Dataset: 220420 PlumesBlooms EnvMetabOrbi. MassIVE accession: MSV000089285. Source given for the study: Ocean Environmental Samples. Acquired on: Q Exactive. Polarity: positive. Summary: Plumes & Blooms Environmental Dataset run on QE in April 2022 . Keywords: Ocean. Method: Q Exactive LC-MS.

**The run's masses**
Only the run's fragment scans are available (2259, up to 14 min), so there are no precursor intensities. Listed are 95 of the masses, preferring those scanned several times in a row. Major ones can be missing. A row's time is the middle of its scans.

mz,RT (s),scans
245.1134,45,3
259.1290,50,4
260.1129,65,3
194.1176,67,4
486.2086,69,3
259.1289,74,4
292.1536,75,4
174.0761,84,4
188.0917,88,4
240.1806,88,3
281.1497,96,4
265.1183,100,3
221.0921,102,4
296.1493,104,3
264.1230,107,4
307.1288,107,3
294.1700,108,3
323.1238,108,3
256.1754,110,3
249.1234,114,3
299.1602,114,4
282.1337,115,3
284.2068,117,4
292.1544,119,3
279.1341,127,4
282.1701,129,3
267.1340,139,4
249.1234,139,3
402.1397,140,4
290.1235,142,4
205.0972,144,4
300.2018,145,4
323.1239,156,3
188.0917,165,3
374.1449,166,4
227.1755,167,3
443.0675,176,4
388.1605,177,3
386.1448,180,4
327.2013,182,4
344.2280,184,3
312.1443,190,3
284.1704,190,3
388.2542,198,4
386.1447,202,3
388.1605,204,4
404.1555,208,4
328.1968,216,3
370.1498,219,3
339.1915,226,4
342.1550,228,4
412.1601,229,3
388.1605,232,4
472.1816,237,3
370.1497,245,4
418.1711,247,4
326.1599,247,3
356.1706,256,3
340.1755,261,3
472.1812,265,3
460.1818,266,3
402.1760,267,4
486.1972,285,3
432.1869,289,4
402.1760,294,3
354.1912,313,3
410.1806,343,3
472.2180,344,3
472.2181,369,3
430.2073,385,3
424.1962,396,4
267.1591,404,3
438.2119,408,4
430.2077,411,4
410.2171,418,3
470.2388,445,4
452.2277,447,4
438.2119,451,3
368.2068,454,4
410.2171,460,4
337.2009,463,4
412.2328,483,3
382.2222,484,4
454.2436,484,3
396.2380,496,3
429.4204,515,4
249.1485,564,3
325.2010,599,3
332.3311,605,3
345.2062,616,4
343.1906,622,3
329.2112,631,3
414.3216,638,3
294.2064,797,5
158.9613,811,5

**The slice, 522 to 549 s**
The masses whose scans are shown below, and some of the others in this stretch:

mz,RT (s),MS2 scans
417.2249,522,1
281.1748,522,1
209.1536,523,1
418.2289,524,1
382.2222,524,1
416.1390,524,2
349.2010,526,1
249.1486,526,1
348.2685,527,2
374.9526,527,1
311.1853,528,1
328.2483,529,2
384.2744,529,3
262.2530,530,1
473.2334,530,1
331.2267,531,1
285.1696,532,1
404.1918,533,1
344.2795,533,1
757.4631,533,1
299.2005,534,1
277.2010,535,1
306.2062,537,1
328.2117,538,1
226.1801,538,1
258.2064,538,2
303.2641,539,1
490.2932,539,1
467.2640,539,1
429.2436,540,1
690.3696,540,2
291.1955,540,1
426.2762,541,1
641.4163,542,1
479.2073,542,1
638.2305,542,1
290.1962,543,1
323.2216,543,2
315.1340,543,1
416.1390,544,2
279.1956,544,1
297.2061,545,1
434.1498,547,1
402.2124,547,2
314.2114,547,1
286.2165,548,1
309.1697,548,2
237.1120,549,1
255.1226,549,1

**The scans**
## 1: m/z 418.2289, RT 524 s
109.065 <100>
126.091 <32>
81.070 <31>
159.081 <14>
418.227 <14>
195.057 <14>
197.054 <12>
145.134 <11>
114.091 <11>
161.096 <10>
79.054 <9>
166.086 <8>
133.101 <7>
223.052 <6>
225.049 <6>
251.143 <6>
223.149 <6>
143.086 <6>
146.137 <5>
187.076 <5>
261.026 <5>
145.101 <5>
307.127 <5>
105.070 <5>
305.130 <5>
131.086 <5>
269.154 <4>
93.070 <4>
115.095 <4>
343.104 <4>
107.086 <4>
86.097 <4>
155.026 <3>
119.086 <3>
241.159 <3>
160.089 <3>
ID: By mass alone: 166.086 C9H12NO2+, 145.134 C7H17N2O+, 145.101 C11H13+, 143.086 C11H11+, 133.101 C10H13+, 126.091 C7H12NO+, 114.091 C6H12NO+, 109.065 C7H9O+, 81.070 C6H9+, 79.054 C6H7+.

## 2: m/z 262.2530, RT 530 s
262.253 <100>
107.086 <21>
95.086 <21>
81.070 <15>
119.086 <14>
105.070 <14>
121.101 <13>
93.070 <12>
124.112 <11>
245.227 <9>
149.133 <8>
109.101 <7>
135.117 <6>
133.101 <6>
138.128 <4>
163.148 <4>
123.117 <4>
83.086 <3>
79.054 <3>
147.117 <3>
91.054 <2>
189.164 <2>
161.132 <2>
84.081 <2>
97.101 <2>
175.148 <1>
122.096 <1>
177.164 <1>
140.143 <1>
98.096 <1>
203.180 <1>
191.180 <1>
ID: The ion is C18H32N+.
Annotated peaks:
262.253 = C18H32N+ precursor
245.227 = C18H29+ (loss of NH3)
189.164 = C14H21+ (loss of C4H11N)
175.148 = C13H19+ (loss of C5H13N)
163.148 = C12H19+ (loss of C6H13N)
161.132 = C12H17+
149.133 = C11H17+
147.117 = C11H15+
138.128 = C9H16N+
135.117 = C10H15+
133.101 = C10H13+
124.112 = C8H14N+
123.117 = C9H15+
121.101 = C9H13+
119.086 = C9H11+
109.101 = C8H13+
107.086 = C8H11+
105.070 = C8H9+
97.101 = C7H13+
95.086 = C7H11+
93.070 = C7H9+
91.054 = C7H7+
84.081 = C5H10N+
83.086 = C6H11+
81.070 = C6H9+
79.054 = C6H7+

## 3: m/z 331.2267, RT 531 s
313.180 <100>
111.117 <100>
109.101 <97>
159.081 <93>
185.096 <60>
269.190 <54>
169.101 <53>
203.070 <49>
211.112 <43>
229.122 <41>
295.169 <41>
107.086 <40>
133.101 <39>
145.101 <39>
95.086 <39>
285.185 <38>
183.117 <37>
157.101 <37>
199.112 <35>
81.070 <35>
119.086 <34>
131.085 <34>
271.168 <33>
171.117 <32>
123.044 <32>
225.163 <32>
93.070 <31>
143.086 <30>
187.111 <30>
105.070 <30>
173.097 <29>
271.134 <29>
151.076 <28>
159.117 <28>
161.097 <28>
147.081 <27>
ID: The ion is C21H31O3+.
Annotated peaks:
285.185 = C19H25O2+ (loss of C2H6O)
271.168 = C18H23O2+ (loss of C3H8O)
269.190 = C19H25O+ (loss of C2H6O2)
229.122 = C15H17O2+
225.163 = C17H21+
203.070 = C12H11O3+
199.112 = C14H15O+
187.111 = C13H15O+
185.096 = C13H13O+
183.117 = C14H15+
173.097 = C12H13O+
171.117 = C13H15+
169.101 = C13H13+
161.097 = C11H13O+
159.117 = C12H15+
159.081 = C11H11O+
157.101 = C12H13+
151.076 = C9H11O2+
147.081 = C10H11O+
145.101 = C11H13+
143.086 = C11H11+
133.101 = C10H13+
131.085 = C10H11+
123.044 = C7H7O2+
119.086 = C9H11+
111.117 = C8H15+
109.101 = C8H13+
107.086 = C8H11+
105.070 = C8H9+
95.086 = C7H11+
93.070 = C7H9+
81.070 = C6H9+

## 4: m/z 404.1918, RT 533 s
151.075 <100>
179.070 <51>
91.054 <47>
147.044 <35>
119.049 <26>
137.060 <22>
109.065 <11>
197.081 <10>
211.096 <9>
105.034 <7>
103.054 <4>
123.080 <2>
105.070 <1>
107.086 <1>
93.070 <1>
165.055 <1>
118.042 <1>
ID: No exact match. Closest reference: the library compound, COc1c(CCC(=O)O)cccc1OC1OC(CO)C(O)C(O)C1O ([M+NH4]+ 376.1602), shifted by +28.0313 (+C2H4). Formula C18H26O9, [M+NH4]+. The scaffold is a hypothesis.
Annotated peaks:
197.081 = C10H13O4+
179.070 = C10H11O3+
165.055 = C9H9O3+
151.075 = C9H11O2+
137.060 = C8H9O2+
123.080 = C8H11O+
119.049 = C8H7O+
109.065 = C7H9O+
107.086 = C8H11+
105.070 = C8H9+
103.054 = C8H7+
93.070 = C7H9+
91.054 = C7H7+

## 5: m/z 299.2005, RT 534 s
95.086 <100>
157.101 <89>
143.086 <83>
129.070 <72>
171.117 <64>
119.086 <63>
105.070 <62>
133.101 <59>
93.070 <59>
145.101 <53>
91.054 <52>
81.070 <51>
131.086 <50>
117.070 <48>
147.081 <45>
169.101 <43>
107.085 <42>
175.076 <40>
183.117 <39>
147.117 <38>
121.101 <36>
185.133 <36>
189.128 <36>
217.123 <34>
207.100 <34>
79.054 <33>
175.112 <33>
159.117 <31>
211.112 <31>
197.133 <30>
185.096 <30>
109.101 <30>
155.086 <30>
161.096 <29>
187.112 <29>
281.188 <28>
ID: The ion is C20H27O2+.
Annotated peaks:
217.123 = C14H17O2+ (loss of C6H10)
211.112 = C15H15O+ (loss of C5H12O)
197.133 = C15H17+
189.128 = C13H17O+
187.112 = C13H15O+
185.133 = C14H17+
185.096 = C13H13O+
183.117 = C14H15+
175.112 = C12H15O+
175.076 = C11H11O2+
171.117 = C13H15+
169.101 = C13H13+
161.096 = C11H13O+
159.117 = C12H15+
157.101 = C12H13+
155.086 = C12H11+
147.117 = C11H15+
147.081 = C10H11O+
145.101 = C11H13+
143.086 = C11H11+
133.101 = C10H13+
131.086 = C10H11+
129.070 = C10H9+
121.101 = C9H13+
119.086 = C9H11+
117.070 = C9H9+
109.101 = C8H13+
107.085 = C8H11+
105.070 = C8H9+
95.086 = C7H11+
93.070 = C7H9+
91.054 = C7H7+
81.070 = C6H9+
79.054 = C6H7+

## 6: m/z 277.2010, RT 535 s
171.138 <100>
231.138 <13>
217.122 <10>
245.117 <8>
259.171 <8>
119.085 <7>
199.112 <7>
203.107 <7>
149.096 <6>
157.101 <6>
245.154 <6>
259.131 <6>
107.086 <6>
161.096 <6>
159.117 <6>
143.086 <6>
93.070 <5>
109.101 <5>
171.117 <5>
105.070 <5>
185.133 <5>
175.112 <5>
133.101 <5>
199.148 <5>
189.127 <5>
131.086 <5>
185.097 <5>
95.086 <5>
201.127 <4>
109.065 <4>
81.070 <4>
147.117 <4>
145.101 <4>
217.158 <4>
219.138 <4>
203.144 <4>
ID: C14H29O5+; most likely C14H28O5 as [M+H]+. No structure assigned.
Annotated peaks:
189.127 = C13H17O+
175.112 = C12H15O+
171.138 = C10H19O2+
161.096 = C11H13O+
159.117 = C12H15+
149.096 = C10H13O+
147.117 = C11H15+
145.101 = C11H13+
143.086 = C11H11+
133.101 = C10H13+
131.086 = C10H11+
119.085 = C9H11+
109.101 = C8H13+
109.065 = C7H9O+
107.086 = C8H11+
105.070 = C8H9+
95.086 = C7H11+
93.070 = C7H9+
81.070 = C6H9+
Structure candidates for C14H28O5 [M+H]+, most likely first:
18% 2-[2-(2-hydroxyethoxy)ethoxy]ethyl octanoate, CCCCCCCC(=O)OCCOCCOCCO
82% other

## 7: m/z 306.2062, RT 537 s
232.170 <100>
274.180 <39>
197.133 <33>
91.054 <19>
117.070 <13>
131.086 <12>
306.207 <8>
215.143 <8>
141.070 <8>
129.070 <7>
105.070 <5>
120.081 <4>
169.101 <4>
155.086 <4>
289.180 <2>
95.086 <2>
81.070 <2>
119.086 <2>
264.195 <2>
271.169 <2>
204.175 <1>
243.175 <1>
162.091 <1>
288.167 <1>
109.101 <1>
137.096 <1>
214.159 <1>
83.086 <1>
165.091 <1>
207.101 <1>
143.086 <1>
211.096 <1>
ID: The ion is C18H28NO3+.
Annotated peaks:
306.207 = C18H28NO3+ precursor
274.180 = C17H24NO2+ (loss of CH4O)
232.170 = C15H22NO+ (loss of C3H6O2)
215.143 = C15H19O+ (loss of C3H9NO2)
197.133 = C15H17+
141.070 = C11H9+
131.086 = C10H11+
129.070 = C10H9+
120.081 = C8H10N+
117.070 = C9H9+
105.070 = C8H9+
91.054 = C7H7+

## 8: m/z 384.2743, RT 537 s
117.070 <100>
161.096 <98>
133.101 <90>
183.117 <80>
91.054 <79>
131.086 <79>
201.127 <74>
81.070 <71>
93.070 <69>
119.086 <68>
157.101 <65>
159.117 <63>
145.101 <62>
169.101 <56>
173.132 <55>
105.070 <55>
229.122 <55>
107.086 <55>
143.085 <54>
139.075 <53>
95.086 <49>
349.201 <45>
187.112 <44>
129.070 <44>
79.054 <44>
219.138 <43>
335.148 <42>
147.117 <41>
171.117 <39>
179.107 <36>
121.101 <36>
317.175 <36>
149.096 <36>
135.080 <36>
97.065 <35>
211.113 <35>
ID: C21H38NO5+; most likely C21H34O5 as [M+NH4]+. No structure assigned.
Annotated peaks:
201.127 = C14H17O+
187.112 = C13H15O+
183.117 = C14H15+
179.107 = C11H15O2+
173.132 = C13H17+
171.117 = C13H15+
169.101 = C13H13+
161.096 = C11H13O+
159.117 = C12H15+
157.101 = C12H13+
149.096 = C10H13O+
147.117 = C11H15+
145.101 = C11H13+
143.085 = C11H11+
139.075 = C8H11O2+
135.080 = C9H11O+
133.101 = C10H13+
131.086 = C10H11+
129.070 = C10H9+
121.101 = C9H13+
119.086 = C9H11+
117.070 = C9H9+
107.086 = C8H11+
105.070 = C8H9+
97.065 = C6H9O+
95.086 = C7H11+
93.070 = C7H9+
91.054 = C7H7+
81.070 = C6H9+
79.054 = C6H7+

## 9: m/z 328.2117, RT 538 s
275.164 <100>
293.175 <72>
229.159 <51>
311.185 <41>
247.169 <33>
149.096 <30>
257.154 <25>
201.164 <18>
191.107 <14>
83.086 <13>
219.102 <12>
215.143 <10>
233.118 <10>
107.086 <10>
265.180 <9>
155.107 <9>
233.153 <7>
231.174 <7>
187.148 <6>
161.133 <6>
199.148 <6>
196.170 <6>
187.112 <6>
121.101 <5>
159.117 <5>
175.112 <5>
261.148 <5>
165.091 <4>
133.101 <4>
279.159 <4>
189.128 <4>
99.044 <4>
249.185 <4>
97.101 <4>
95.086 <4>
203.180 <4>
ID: C17H30NO5+; most likely C17H26O5 as [M+NH4]+. No structure assigned.
Annotated peaks:
311.185 = C17H27O5+ (loss of NH3)
293.175 = C17H25O4+ (loss of H2O + NH3)
279.159 = C16H23O4+
275.164 = C17H23O3+ (loss of 2 H2O + NH3)
265.180 = C16H25O3+ (loss of CH5NO2)
261.148 = C16H21O3+
257.154 = C17H21O2+
249.185 = C16H25O2+ (loss of CH5NO3)
247.169 = C16H23O2+
233.153 = C15H21O2+
233.118 = C14H17O3+
231.174 = C16H23O+
229.159 = C16H21O+
215.143 = C15H19O+
201.164 = C15H21+
199.148 = C15H19+
196.170 = C12H22NO+
187.148 = C14H19+
175.112 = C12H15O+
165.091 = C10H13O2+
161.133 = C12H17+
159.117 = C12H15+
155.107 = C9H15O2+
149.096 = C10H13O+
133.101 = C10H13+
121.101 = C9H13+
107.086 = C8H11+
99.044 = C5H7O2+
97.101 = C7H13+
83.086 = C6H11+

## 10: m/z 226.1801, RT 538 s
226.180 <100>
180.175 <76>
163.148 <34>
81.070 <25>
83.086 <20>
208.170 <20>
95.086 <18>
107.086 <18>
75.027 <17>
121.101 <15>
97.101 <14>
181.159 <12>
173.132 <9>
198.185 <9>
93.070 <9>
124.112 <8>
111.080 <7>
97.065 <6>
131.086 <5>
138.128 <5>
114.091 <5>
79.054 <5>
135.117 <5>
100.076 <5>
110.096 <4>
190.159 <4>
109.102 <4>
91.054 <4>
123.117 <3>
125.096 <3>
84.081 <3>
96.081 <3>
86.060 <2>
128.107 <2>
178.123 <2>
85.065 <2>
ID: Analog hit: Brassylic acid | O=C(O)CCCCCCCCCCCC(=O)O | [M+H-H2O]+ | delta -0.9840 | +HN -O. Ion formula C13H24NO2+. The link is tentative.
Annotated peaks:
226.180 = C13H24NO2+ precursor
208.170 = C13H22NO+ (loss of H2O)
190.159 = C13H20N+ (loss of 2 H2O)
181.159 = C12H21O+ (loss of CH3NO)
180.175 = C12H22N+ (loss of CH2O2)
173.132 = C13H17+ (loss of 2 H2O + NH3)
163.148 = C12H19+ (loss of CH5NO2)
138.128 = C9H16N+ (loss of C4H8O2)
135.117 = C10H15+ (loss of C3H9NO2)
131.086 = C10H11+
128.107 = C7H14NO+ (loss of C6H10O)
125.096 = C8H13O+
124.112 = C8H14N+
123.117 = C9H15+
121.101 = C9H13+
114.091 = C6H12NO+
111.080 = C7H11O+
110.096 = C7H12N+
109.102 = C8H13+
107.086 = C8H11+
100.076 = C5H10NO+
97.101 = C7H13+
97.065 = C6H9O+
96.081 = C6H10N+
95.086 = C7H11+
93.070 = C7H9+
91.054 = C7H7+
85.065 = C5H9O+
84.081 = C5H10N+
83.086 = C6H11+
81.070 = C6H9+
79.054 = C6H7+

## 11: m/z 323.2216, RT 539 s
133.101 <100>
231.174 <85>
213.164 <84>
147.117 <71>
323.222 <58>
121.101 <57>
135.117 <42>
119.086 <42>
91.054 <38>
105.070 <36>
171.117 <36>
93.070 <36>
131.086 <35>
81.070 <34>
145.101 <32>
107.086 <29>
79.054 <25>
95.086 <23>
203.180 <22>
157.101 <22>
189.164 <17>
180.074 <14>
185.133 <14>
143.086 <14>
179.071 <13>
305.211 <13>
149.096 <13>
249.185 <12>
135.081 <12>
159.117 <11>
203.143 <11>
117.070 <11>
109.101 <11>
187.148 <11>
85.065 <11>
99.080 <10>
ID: The ion is C19H31O4+.
Annotated peaks:
323.222 = C19H31O4+ precursor
305.211 = C19H29O3+ (loss of H2O)
249.185 = C16H25O2+ (loss of C3H6O2)
231.174 = C16H23O+ (loss of C3H8O3)
213.164 = C16H21+
203.180 = C15H23+
203.143 = C14H19O+
189.164 = C14H21+
187.148 = C14H19+
179.071 = C10H11O3+
171.117 = C13H15+
159.117 = C12H15+
157.101 = C12H13+
149.096 = C10H13O+
147.117 = C11H15+
145.101 = C11H13+
143.086 = C11H11+
135.117 = C10H15+
135.081 = C9H11O+
133.101 = C10H13+
131.086 = C10H11+
121.101 = C9H13+
119.086 = C9H11+
117.070 = C9H9+
109.101 = C8H13+
107.086 = C8H11+
105.070 = C8H9+
99.080 = C6H11O+
95.086 = C7H11+
93.070 = C7H9+
91.054 = C7H7+
85.065 = C5H9O+
81.070 = C6H9+
79.054 = C6H7+

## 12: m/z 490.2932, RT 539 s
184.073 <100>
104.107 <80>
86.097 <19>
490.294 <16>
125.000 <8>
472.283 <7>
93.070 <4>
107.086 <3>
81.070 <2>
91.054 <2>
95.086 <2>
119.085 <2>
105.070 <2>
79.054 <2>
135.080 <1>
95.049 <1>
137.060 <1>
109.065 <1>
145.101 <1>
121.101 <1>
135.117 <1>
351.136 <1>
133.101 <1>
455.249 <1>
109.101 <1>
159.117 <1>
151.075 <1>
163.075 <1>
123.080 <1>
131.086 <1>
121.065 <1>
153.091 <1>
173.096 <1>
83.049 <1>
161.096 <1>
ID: lysophosphatidylcholine; LPC 16:3; C24H44NO7P; [M+H]+.
Annotated peaks:
490.294 = C24H45NO7P+ precursor
472.283 = C24H43NO6P+ (loss of H2O)
184.073 = C5H15NO4P+
125.000 = C2H6O4P+
104.107 = C5H14NO+
93.070 = C7H9+
86.097 = C5H12N+

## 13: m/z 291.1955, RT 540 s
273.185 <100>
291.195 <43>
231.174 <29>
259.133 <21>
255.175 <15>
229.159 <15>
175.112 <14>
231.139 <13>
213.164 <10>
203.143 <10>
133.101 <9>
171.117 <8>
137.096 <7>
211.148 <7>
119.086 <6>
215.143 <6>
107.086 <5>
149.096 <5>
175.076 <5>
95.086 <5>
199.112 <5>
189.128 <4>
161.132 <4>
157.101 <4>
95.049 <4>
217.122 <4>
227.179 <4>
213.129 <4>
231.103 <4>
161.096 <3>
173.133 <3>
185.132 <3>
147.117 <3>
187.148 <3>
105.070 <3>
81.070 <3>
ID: C18H27O3+; most likely C18H26O3 as [M+H]+. No structure assigned.
Annotated peaks:
291.195 = C18H27O3+ precursor
273.185 = C18H25O2+ (loss of H2O)
255.175 = C18H23O+ (loss of 2 H2O)
231.174 = C16H23O+ (loss of C2H4O2)
231.139 = C15H19O2+ (loss of C3H8O)
229.159 = C16H21O+ (loss of C2H6O2)
217.122 = C14H17O2+ (loss of C4H10O)
215.143 = C15H19O+ (loss of C3H8O2)
213.164 = C16H21+ (loss of C2H6O3)
211.148 = C16H19+
203.143 = C14H19O+ (loss of C4H8O2)
189.128 = C13H17O+
175.112 = C12H15O+
175.076 = C11H11O2+
171.117 = C13H15+
161.132 = C12H17+
157.101 = C12H13+
149.096 = C10H13O+
137.096 = C9H13O+
133.101 = C10H13+
119.086 = C9H11+
107.086 = C8H11+
95.086 = C7H11+
95.049 = C6H7O+

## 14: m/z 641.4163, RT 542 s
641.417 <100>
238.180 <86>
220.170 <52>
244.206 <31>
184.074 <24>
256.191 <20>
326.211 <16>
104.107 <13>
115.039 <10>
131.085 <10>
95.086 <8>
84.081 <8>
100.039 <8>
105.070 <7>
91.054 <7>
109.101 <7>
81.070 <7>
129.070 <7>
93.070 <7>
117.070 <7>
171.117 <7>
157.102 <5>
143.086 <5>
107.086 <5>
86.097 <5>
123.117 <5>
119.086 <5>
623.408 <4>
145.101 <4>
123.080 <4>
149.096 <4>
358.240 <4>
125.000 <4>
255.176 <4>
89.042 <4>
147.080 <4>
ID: Tentative formulas, best first: C37H57N2O7+, score 0.78. If C37H57N2O7+: assigned product ions: 326.211 C21H28NO2+, 256.191 C14H26NO3+, 244.206 C17H26N+, 238.180 C14H24NO2+, 220.170 C14H22NO+, 171.117 C13H15+, 157.102 C12H13+, 149.096 C10H13O+, 147.080 C10H11O+, 145.101 C11H13+, 143.086 C11H11+, 131.085 C10H11+, 129.070 C10H9+, 123.117 C9H15+, 123.080 C8H11O+, 119.086 C9H11+, 117.070 C9H9+, 115.039 C5H7O3+, 109.101 C8H13+, 107.086 C8H11+, 105.070 C8H9+, 104.107 C5H14NO+, 100.039 C4H6NO2+, 95.086 C7H11+, 93.070 C7H9+, 91.054 C7H7+, 86.097 C5H12N+, 84.081 C5H10N+, 81.070 C6H9+.

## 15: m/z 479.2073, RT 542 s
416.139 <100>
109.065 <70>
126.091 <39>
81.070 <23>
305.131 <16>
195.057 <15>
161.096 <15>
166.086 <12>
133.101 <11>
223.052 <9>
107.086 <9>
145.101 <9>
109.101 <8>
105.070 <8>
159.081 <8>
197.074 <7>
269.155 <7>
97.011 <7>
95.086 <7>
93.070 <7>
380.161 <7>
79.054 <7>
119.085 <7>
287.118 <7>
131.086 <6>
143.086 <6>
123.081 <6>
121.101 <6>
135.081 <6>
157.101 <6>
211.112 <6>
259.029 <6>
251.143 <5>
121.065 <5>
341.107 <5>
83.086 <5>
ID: By mass alone: 157.101 C12H13+, 145.101 C11H13+, 143.086 C11H11+, 135.081 C9H11O+, 133.101 C10H13+, 131.086 C10H11+, 126.091 C7H12NO+, 121.101 C9H13+, 121.065 C8H9O+, 119.085 C9H11+, 109.101 C8H13+, 109.065 C7H9O+, 107.086 C8H11+, 105.070 C8H9+, 95.086 C7H11+, 93.070 C7H9+, 83.086 C6H11+, 81.070 C6H9+, 79.054 C6H7+.

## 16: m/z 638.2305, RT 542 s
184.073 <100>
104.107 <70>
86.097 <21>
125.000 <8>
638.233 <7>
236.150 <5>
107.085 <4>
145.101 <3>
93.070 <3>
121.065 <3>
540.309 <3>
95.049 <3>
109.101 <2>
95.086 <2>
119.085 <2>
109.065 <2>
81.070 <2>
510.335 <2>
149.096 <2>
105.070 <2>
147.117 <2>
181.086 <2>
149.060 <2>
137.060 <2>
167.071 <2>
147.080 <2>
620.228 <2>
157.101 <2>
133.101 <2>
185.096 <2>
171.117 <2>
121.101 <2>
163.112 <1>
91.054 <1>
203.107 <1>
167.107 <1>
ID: Tentative formulas, best first: C26H40NO17+, score 0.25. By mass alone: 104.107 C5H14NO+, 86.097 C5H12N+.

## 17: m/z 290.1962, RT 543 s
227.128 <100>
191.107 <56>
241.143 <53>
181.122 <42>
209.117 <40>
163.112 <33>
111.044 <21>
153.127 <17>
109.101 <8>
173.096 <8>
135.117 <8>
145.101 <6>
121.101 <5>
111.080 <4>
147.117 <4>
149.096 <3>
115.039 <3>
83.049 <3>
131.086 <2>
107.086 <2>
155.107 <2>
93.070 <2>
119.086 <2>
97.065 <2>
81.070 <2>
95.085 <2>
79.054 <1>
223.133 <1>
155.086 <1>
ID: Level 3: related to the [M+NH4]+ ion of 4-Oxododecanedioic acid, O=C(O)CCCCCCCC(=O)CCC(=O)O, with +C2H4 (+28.0313 Da). So [M+NH4]+ of C14H24O5. The formula is firmer than the structure.
Annotated peaks:
227.128 = C12H19O4+
209.117 = C12H17O3+
191.107 = C12H15O2+
181.122 = C11H17O2+
173.096 = C12H13O+
163.112 = C11H15O+
155.086 = C12H11+
153.127 = C10H17O+
149.096 = C10H13O+
147.117 = C11H15+
145.101 = C11H13+
135.117 = C10H15+
121.101 = C9H13+
119.086 = C9H11+
111.080 = C7H11O+
111.044 = C6H7O2+
109.101 = C8H13+
107.086 = C8H11+
97.065 = C6H9O+
95.085 = C7H11+
93.070 = C7H9+
83.049 = C5H7O+
79.054 = C6H7+

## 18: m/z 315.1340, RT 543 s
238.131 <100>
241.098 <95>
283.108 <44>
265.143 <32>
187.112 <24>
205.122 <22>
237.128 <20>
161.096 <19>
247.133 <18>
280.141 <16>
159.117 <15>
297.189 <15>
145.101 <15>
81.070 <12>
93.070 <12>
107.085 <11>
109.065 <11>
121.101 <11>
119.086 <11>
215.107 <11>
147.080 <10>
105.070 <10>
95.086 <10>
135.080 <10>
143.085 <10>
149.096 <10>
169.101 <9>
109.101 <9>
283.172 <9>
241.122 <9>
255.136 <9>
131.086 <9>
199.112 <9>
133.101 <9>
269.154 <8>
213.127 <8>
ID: C17H19N2O4+; most likely C17H18N2O4 as [M+H]+. No structure assigned. This scan alone may not settle the call.
Annotated peaks:
283.108 = C16H15N2O3+ (loss of CH4O)
247.133 = C15H19O3+ (loss of C2N2O)
241.122 = C16H17O2+ (loss of CH2N2O2)
241.098 = C14H13N2O2+ (loss of C3H6O2)
215.107 = C14H15O2+
213.127 = C15H17O+
205.122 = C13H17O2+
199.112 = C14H15O+
187.112 = C13H15O+
169.101 = C13H13+
161.096 = C11H13O+
159.117 = C12H15+
149.096 = C10H13O+
147.080 = C10H11O+
145.101 = C11H13+
143.085 = C11H11+
135.080 = C9H11O+
133.101 = C10H13+
131.086 = C10H11+
121.101 = C9H13+
119.086 = C9H11+
109.101 = C8H13+
109.065 = C7H9O+
107.085 = C8H11+
105.070 = C8H9+
95.086 = C7H11+
93.070 = C7H9+
81.070 = C6H9+

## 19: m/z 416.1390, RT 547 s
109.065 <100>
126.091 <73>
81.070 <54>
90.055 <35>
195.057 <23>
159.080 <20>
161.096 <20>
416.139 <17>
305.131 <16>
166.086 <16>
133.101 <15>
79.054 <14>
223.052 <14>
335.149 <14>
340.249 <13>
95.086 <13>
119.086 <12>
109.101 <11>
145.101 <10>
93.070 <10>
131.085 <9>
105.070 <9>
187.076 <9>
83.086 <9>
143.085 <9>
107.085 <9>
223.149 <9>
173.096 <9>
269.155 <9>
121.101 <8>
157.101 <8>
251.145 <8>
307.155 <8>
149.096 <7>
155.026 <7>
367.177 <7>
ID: Best ion formula, uncertain: C20H28Cl2NO4+. This ion alone may not settle the call.
Annotated peaks:
416.139 = C20H28Cl2NO4+ precursor
305.131 = C18H22ClO2+
223.052 = C12H12ClO2+
195.057 = C11H12ClO+
187.076 = C12H11O2+
173.096 = C12H13O+
166.086 = C9H12NO2+
161.096 = C11H13O+
159.080 = C11H11O+
157.101 = C12H13+
155.026 = C8H8ClO+
149.096 = C10H13O+
145.101 = C11H13+
143.085 = C11H11+
133.101 = C10H13+
131.085 = C10H11+
126.091 = C7H12NO+
121.101 = C9H13+
119.086 = C9H11+
109.101 = C8H13+
109.065 = C7H9O+
107.085 = C8H11+
105.070 = C8H9+
95.086 = C7H11+
93.070 = C7H9+
90.055 = C3H8NO2+
83.086 = C6H11+
81.070 = C6H9+
79.054 = C6H7+

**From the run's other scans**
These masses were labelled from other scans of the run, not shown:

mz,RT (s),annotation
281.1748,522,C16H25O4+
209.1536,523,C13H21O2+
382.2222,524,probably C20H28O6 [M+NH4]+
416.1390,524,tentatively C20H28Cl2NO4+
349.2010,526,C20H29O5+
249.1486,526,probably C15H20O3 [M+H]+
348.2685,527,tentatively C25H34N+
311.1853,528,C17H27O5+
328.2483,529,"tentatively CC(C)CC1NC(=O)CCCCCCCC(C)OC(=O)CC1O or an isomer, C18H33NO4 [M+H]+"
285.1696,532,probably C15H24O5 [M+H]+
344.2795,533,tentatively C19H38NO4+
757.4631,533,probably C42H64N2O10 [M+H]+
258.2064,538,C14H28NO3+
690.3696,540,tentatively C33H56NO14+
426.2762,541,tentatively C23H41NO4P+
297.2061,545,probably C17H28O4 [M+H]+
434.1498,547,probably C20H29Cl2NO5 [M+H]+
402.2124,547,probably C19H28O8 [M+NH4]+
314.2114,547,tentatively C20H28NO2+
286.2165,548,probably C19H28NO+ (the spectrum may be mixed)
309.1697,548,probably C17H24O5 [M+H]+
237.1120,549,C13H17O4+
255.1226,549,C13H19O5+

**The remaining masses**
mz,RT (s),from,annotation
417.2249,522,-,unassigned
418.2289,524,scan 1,unassigned
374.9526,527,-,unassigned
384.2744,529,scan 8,probably C21H34O5 [M+NH4]+
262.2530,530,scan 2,C18H32N+
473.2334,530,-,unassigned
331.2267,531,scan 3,C21H31O3+
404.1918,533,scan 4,probably C18H26O9 [M+NH4]+
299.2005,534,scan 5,C20H27O2+
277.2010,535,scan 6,probably C14H28O5 [M+H]+
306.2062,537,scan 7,C18H28NO3+
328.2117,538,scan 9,probably C17H26O5 [M+NH4]+
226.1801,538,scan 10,C13H24NO2+
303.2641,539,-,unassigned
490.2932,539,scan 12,"LPC 16:3, C24H44NO7P [M+H]+"
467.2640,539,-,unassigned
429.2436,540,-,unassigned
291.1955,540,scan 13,probably C18H26O3 [M+H]+
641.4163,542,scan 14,unassigned
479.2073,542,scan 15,unassigned
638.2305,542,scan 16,unassigned
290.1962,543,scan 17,probably C14H24O5 [M+NH4]+
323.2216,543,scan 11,C19H31O4+
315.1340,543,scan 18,probably C17H18N2O4 [M+H]+
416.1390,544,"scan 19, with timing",probably [M+H-H2O]+ of the molecule that gives 434.1498 (C20H29Cl2NO5)
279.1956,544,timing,probably [M+H-H2O]+ of the molecule that gives 297.2061 (C17H28O4)

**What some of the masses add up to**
- At 545 s, 2 masses probably come from one molecule, C17H28O4: 297.2061 [M+H]+ and 279.1956 [M+H-H2O]+.
- At 547 s, 2 masses probably come from one molecule, C20H29Cl2NO5: 434.1498 [M+H]+ and 416.1390 [M+H-H2O]+.